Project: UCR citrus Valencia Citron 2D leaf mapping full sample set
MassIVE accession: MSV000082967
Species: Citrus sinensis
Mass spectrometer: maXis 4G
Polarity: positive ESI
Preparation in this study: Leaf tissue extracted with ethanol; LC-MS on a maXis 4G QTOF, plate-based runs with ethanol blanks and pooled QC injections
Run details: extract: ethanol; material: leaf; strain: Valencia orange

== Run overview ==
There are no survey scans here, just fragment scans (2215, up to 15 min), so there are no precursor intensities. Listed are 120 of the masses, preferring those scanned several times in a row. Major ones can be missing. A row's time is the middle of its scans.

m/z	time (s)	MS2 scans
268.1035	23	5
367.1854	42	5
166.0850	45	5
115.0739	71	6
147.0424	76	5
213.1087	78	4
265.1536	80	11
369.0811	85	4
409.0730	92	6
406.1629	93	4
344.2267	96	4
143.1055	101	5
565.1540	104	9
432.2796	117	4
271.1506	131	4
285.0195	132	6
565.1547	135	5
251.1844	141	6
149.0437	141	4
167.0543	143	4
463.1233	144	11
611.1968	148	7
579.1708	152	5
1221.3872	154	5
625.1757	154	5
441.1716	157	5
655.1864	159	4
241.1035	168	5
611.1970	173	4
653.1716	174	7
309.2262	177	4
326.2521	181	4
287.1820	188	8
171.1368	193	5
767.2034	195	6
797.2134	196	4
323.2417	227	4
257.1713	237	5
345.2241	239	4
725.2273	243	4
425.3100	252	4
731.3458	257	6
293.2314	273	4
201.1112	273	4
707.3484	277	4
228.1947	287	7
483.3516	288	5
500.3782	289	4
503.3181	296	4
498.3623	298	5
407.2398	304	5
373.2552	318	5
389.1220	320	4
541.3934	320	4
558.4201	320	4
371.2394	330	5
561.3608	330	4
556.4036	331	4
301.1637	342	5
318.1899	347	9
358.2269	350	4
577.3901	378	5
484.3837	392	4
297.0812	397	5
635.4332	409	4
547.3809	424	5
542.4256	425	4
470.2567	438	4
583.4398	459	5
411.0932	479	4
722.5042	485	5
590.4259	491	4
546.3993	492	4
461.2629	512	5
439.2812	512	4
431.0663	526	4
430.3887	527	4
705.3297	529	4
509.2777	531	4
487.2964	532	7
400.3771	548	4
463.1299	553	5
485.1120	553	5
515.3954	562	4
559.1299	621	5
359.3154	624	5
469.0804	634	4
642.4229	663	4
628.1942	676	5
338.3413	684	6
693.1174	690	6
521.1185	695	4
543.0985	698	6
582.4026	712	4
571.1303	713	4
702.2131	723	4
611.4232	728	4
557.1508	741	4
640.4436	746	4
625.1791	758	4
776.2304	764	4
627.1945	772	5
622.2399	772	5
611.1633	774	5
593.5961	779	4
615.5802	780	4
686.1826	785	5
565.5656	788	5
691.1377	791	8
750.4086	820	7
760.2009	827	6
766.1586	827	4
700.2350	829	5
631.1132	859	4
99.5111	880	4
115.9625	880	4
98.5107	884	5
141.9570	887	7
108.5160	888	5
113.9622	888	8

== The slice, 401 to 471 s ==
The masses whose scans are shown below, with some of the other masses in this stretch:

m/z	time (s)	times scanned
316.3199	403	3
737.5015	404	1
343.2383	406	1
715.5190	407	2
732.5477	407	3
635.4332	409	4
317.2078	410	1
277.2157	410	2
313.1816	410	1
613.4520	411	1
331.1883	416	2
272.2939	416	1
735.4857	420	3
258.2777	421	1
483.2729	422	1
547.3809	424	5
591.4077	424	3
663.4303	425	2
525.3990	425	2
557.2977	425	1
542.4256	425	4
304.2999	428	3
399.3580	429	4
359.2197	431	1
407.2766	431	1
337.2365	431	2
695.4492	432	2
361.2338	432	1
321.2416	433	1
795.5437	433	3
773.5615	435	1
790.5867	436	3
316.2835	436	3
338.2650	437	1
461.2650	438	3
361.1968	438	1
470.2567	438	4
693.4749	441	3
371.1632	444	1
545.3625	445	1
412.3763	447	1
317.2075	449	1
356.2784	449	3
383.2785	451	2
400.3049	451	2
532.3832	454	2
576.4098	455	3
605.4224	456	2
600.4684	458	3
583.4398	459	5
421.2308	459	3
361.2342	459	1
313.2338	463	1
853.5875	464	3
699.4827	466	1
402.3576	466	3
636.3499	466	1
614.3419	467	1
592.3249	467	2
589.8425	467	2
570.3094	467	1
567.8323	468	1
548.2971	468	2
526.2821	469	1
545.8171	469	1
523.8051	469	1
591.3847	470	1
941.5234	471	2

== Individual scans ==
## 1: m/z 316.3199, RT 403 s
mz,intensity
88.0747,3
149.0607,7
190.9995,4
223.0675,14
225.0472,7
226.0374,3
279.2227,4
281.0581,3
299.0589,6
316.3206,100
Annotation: Low-mass fragments fit 88.0747 C4H10NO+.

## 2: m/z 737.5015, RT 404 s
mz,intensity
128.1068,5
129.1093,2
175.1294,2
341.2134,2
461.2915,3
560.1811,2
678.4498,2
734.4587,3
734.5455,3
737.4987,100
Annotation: Tentative composition C36H74NaO13+. This ion alone may not settle the call.

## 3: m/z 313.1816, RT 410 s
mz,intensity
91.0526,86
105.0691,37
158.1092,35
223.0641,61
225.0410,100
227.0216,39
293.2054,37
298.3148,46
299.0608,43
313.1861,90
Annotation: Not annotated.

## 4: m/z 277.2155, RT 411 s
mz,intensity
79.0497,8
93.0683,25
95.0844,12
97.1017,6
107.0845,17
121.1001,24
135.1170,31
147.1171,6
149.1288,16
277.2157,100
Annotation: Composition C18H29O2+; not identified further. Confidence 1.00.
Annotated peaks: 277.2157 precursor; 147.1171 C11H15+; 135.1170 C10H15+; 121.1001 C9H13+; 107.0845 C8H11+; 97.1017 C7H13+; 95.0844 C7H11+; 93.0683 C7H9+

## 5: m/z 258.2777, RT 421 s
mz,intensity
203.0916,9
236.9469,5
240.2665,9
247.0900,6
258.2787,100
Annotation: Tentative composition C16H36NO+.

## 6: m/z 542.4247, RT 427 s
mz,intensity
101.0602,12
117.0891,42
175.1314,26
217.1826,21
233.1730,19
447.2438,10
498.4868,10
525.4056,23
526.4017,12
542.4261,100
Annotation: Tentative composition C27H60NO9+. This ion alone may not settle the call.

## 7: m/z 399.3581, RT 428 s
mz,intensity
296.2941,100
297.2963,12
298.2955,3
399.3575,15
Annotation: [M+H]+ of C23H46N2O3; probably pendecamaine, CCCCCCCCCCCCCCCC(=O)NCCC[N+](C)(C)CC(=O)[O-] or a near isomer. Confidence 0.80.
Annotated peaks: 399.3575 precursor; 296.2941 C19H38NO+

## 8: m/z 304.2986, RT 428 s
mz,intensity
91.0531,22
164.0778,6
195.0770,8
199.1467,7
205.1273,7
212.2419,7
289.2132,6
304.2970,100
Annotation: Tentative composition C21H38N+.

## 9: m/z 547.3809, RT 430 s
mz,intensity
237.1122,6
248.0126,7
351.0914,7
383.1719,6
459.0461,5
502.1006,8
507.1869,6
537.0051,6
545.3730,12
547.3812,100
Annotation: Tentative composition C27H56NaO9+. This ion alone may not settle the call.

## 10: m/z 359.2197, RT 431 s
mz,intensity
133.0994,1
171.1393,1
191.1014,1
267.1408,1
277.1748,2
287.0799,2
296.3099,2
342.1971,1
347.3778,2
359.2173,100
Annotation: Tentative composition C20H32NaO4+. This scan alone may not settle the call.

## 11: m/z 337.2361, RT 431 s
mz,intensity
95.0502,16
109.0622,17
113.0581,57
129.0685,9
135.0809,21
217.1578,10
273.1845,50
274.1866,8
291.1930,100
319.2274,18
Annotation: Composition C20H33O4+; not identified further. Confidence 0.98.
Annotated peaks: 319.2274 C20H31O3+ (loss of H2O); 291.1930 C18H27O3+ (loss of C2H6O); 273.1845 C18H25O2+; 217.1578 C15H21O+; 135.0809 C9H11O+; 129.0685 C10H9+; 113.0581 C6H9O2+; 95.0502 C6H7O+

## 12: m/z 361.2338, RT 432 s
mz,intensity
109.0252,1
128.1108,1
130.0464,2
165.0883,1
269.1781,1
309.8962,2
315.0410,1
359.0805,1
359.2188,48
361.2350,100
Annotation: Tentative composition C20H34NaO4+.

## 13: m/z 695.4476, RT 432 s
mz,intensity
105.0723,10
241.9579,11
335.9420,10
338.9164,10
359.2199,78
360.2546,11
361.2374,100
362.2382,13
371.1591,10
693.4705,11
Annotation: Tentative composition C40H64NaO8+. This scan alone may not settle the call. Confidence 0.79.
Annotated peaks: 361.2374 C22H33O4+

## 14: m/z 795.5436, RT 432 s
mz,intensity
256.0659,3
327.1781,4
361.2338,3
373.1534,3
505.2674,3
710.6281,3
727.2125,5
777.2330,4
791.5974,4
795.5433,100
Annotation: Tentative composition C39H80NaO14+. This ion alone may not settle the call.

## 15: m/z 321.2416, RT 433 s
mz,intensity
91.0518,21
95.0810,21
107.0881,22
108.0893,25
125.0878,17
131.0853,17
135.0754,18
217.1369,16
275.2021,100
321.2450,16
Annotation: C20H33O3+; most likely C20H32O3 as [M+H]+. No structure assigned. Some main peaks are unassigned, so the spectrum may be mixed.

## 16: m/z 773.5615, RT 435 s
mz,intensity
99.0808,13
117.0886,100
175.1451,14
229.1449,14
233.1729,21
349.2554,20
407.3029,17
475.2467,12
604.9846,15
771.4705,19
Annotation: Tentative composition C39H81O14+. This scan alone may not settle the call. Some main peaks are unassigned, so the spectrum may be mixed.

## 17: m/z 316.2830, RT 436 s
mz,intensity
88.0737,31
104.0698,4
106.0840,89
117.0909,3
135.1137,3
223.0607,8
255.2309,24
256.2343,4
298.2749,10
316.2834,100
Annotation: Composition C18H38NO3+; not identified further. This scan alone may not settle the call.

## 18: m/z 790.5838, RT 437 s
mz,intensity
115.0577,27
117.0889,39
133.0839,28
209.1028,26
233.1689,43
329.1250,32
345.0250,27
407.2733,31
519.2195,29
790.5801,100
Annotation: Tentative composition C39H84NO14+. This ion alone may not settle the call. Some main peaks are unassigned, so the spectrum may be mixed.

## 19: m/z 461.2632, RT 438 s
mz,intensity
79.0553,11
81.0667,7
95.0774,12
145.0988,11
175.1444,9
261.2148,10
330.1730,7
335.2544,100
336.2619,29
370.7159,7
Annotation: C23H42O7P+; most likely C23H41O7P as [M+H]+. No structure assigned. This scan alone may not settle the call. Confidence 0.77.
Annotated peaks: 335.2544 C21H35O3+; 79.0553 C6H7+
Candidates for C23H41O7P [M+H]+, with the chance of each: CCC=CCC=CCC=CCCCCCCCC(=O)OCC(O)COP(=O)(O)OCC 22%; CCCCCC=CCC=CCC=CCCCCC(=O)OCC(O)COP(=O)(O)OCC 17%; none of these 61%

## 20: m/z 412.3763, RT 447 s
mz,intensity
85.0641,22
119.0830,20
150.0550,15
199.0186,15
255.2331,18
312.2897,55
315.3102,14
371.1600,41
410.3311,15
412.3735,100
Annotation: Tentative composition C25H50NO3+. This scan alone may not settle the call.

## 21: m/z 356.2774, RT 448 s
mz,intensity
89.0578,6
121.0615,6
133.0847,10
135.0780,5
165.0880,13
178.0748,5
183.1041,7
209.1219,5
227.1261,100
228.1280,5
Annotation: Tentative composition C20H38NO4+. This scan alone may not settle the call. Confidence 0.88.
Annotated peaks: 227.1261 C12H19O4+

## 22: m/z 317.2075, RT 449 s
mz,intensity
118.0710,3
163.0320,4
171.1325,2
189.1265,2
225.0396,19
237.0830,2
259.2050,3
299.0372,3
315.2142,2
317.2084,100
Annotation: Composition C18H30NaO3+; not identified further. This ion alone may not settle the call.

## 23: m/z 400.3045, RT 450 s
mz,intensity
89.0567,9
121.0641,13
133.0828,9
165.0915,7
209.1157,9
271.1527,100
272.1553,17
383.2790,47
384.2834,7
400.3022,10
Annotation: Tentatively Triton X-45(n=4), CC(C)(C)CC(C)(C)c1ccc(OCCOCCOCCOCCO)cc1 (C22H38O5, [M+NH4]+). Confidence 0.67.
Annotated peaks: 400.3022 precursor; 383.2790 C22H39O5+ (loss of NH3); 271.1527 C14H23O5+; 209.1157 C12H17O3+; 165.0915 C10H13O2+; 121.0641 C8H9O+
Candidates for C22H38O5 [M+NH4]+, with the chance of each: Triton X-45(n=4), CC(C)(C)CC(C)(C)c1ccc(OCCOCCOCCOCCO)cc1 67%; CCCCCC(C)(C)c1ccc(OCCOCCOCCOCCO)cc1 3%; none of these 30%

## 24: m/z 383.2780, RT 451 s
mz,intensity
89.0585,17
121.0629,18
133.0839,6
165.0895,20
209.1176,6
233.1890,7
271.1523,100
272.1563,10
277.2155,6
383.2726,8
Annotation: Elutes with scan 23, and together they fit one molecule, C22H38O5, as [M+NH4]+ there and [M+H]+ here. Tentatively Triton X-45(n=4), CC(C)(C)CC(C)(C)c1ccc(OCCOCCOCCOCCO)cc1 (C22H38O5, [M+H]+). Confidence 0.69. Class: Benzene and substituted derivatives.
Annotated peaks: 277.2155 C18H29O2+; 271.1523 C14H23O5+; 233.1890 C16H25O+; 209.1176 C12H17O3+; 165.0895 C10H13O2+
Candidates for C22H38O5 [M+H]+, with the chance of each: Triton X-45(n=4), CC(C)(C)CC(C)(C)c1ccc(OCCOCCOCCOCCO)cc1 69%; CCCCCC(C)(C)c1ccc(OCCOCCOCCOCCO)cc1 4%; none of these 27%

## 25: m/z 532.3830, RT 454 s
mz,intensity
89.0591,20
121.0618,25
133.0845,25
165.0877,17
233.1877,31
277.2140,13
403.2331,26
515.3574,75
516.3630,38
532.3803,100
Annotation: Likely CC(C)(C)CC(C)(C)c1ccc(OCCOCCOCCOCCOCCOCCOCCO)cc1 (C28H50O8, [M+NH4]+). Confidence 0.74.
Annotated peaks: 532.3803 precursor; 515.3574 C28H51O8+ (loss of NH3); 403.2331 C20H35O8+ (piece *c1ccc(OCCOCCOCCOCCOCCOCCOCCO)cc1); 277.2140 C18H29O2+ (piece *CCOCCOc1ccc(C(C)(C)CC(C)(C)C)cc1); 233.1877 C16H25O+ (piece *CCOc1ccc(C(C)(C)CC(C)(C)C)cc1)
Candidates for C28H50O8 [M+NH4]+, with the chance of each: CC(C)(C)CC(C)(C)c1ccc(OCCOCCOCCOCCOCCOCCOCCO)cc1 74%; CCCCCC(C)(C)c1ccc(OCCOCCOCCOCCOCCOCCOCCO)cc1 4%; none of these 22%

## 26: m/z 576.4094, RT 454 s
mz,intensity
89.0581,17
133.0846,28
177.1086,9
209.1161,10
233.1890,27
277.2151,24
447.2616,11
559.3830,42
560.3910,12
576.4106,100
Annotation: Tentatively Anapoe-X-114, CC(C)(C)CC(C)(C)c1ccc(OCCOCCOCCOCCOCCOCCOCCOCCO)cc1 (C30H54O9, [M+NH4]+). Confidence 0.55.
Annotated peaks: 576.4106 precursor; 559.3830 C30H55O9+ (loss of NH3); 277.2151 C18H29O2+; 233.1890 C16H25O+; 209.1161 C12H17O3+; 133.0846 C6H13O3+; 89.0581 C4H9O2+
Candidates for C30H54O9 [M+NH4]+, with the chance of each: Anapoe-X-114, CC(C)(C)CC(C)(C)c1ccc(OCCOCCOCCOCCOCCOCCOCCOCCO)cc1 55%; CCCCCCCCc1ccc(OCCOCCOCCOCCOCCOCCOCCOCCO)cc1 4%; none of these 41%

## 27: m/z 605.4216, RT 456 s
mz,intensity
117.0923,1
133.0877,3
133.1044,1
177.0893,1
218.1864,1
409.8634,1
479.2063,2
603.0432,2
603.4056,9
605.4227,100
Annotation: Tentative composition C30H62NaO10+.

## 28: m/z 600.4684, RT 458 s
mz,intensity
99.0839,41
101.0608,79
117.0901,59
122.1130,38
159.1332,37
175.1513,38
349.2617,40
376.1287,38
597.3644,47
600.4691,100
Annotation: Tentative composition C30H66NO10+. This scan alone may not settle the call. Some main peaks are unassigned, so the spectrum may be mixed.

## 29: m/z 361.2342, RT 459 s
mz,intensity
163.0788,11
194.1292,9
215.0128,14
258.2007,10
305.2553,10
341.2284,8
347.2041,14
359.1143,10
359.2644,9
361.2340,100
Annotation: Tentative composition C20H34NaO4+. This scan alone may not settle the call.

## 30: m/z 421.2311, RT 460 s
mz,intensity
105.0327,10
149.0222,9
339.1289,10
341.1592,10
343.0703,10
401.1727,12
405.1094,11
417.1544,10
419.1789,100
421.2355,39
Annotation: Tentative composition C18H39NaO7P+. This scan alone may not settle the call. Some main peaks are unassigned, so the spectrum may be mixed.

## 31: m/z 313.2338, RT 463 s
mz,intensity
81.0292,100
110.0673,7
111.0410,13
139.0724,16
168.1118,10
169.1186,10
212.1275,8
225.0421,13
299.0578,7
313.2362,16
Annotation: Tentative composition C16H34NaO4+. This ion alone may not settle the call. Some main peaks are unassigned, so the spectrum may be mixed.

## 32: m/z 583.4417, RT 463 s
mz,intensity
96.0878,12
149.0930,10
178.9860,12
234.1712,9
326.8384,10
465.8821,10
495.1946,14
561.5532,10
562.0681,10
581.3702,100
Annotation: Tentative composition C30H63O10+. This scan alone may not settle the call. Some main peaks are unassigned, so the spectrum may be mixed.

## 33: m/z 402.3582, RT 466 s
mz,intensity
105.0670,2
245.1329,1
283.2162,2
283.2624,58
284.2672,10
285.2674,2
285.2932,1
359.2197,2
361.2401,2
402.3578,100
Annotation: Tentative composition C23H48NO4+. Confidence 0.59.
Annotated peaks: 402.3578 precursor; 283.2624 C18H35O2+

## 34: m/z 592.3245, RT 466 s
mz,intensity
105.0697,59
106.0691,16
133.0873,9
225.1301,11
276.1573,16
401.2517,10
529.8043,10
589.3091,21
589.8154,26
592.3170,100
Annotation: Low-mass fragments fit 105.0697 C8H9+.

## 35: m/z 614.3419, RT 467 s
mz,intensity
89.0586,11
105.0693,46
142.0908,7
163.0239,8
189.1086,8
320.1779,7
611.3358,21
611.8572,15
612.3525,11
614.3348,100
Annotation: Low-mass fragments fit 105.0693 C8H9+, 89.0586 C4H9O2+. Commonly read as 89.0586 (polyethylene glycol unit), though other structures fit.

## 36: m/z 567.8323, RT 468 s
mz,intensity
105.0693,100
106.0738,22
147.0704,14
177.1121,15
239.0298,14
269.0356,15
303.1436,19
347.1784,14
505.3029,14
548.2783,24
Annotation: Low-mass fragments fit 105.0693 C8H9+.

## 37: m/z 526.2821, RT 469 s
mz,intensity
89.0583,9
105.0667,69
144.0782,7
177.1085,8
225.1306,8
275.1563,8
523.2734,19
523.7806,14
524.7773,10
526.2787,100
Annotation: Low-mass fragments fit 89.0583 C4H9O2+.

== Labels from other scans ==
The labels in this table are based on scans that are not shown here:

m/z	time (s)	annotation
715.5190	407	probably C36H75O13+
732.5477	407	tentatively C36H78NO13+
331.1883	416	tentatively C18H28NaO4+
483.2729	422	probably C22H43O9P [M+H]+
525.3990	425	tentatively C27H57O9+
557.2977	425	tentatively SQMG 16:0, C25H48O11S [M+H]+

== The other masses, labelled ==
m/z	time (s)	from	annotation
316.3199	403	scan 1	not assigned
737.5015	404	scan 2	tentatively C36H74NaO13+
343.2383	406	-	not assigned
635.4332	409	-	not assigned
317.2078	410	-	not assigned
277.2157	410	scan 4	C18H29O2+
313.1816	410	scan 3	not assigned
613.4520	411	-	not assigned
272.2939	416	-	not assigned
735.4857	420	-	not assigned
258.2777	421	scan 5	tentatively C16H36NO+
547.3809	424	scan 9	tentatively C27H56NaO9+
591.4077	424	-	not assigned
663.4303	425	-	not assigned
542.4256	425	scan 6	tentatively C27H60NO9+
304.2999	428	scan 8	tentatively C21H38N+
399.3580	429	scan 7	likely pendecamaine or an isomer, C23H46N2O3 [M+H]+, usually a lab contaminant
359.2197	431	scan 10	tentatively C20H32NaO4+
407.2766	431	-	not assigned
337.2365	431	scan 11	C20H33O4+
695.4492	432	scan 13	tentatively C40H64NaO8+
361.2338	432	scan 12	tentatively C20H34NaO4+
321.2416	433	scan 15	probably C20H32O3 [M+H]+ (the spectrum may be mixed)
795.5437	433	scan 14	tentatively C39H80NaO14+
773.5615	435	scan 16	tentatively C39H81O14+ (the spectrum may be mixed)
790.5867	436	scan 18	tentatively C39H84NO14+ (the spectrum may be mixed)
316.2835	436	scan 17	probably C18H38NO3+
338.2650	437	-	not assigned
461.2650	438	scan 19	probably C23H41O7P [M+H]+
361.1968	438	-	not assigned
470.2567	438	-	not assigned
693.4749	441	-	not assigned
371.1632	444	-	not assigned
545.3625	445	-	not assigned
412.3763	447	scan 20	tentatively C25H50NO3+
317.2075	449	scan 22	probably C18H30NaO3+
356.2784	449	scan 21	tentatively C20H38NO4+
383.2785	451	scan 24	tentatively Triton X-45(n=4), C22H38O5 [M+H]+, usually a lab contaminant
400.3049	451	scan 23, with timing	probably [M+NH4]+ of the molecule that gives 383.2785 (tentatively Triton X-45(n=4)), usually a lab contaminant
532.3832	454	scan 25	likely CC(C)(C)CC(C)(C)c1ccc(OCCOCCOCCOCCOCCOCCOCCO)cc1, C28H50O8 [M+NH4]+, usually a lab contaminant
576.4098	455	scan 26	tentatively Anapoe-X-114, C30H54O9 [M+NH4]+, usually a lab contaminant
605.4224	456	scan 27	tentatively C30H62NaO10+
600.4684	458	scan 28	tentatively C30H66NO10+ (the spectrum may be mixed)
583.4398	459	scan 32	tentatively C30H63O10+ (the spectrum may be mixed)
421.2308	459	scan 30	tentatively C18H39NaO7P+ (the spectrum may be mixed)
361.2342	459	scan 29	tentatively C20H34NaO4+
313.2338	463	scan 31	tentatively C16H34NaO4+ (the spectrum may be mixed)
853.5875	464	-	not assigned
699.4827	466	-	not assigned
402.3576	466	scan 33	tentatively C23H48NO4+
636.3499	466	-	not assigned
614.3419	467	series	likely an ethoxylated polymer, one of a series with steps of C2H4O
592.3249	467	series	likely an ethoxylated polymer, one of a series with steps of C2H4O
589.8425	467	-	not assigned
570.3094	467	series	likely an ethoxylated polymer, one of a series with steps of C2H4O
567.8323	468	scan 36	not assigned
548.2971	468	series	likely an ethoxylated polymer, one of a series with steps of C2H4O
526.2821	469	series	likely an ethoxylated polymer, one of a series with steps of C2H4O
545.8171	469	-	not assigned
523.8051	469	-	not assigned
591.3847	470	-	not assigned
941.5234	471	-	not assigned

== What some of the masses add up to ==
- At 451 s, 2 masses probably come from one molecule, tentatively Triton X-45(n=4) (C22H38O5), usually a lab contaminant: 383.2785 [M+H]+ and 400.3049 [M+NH4]+.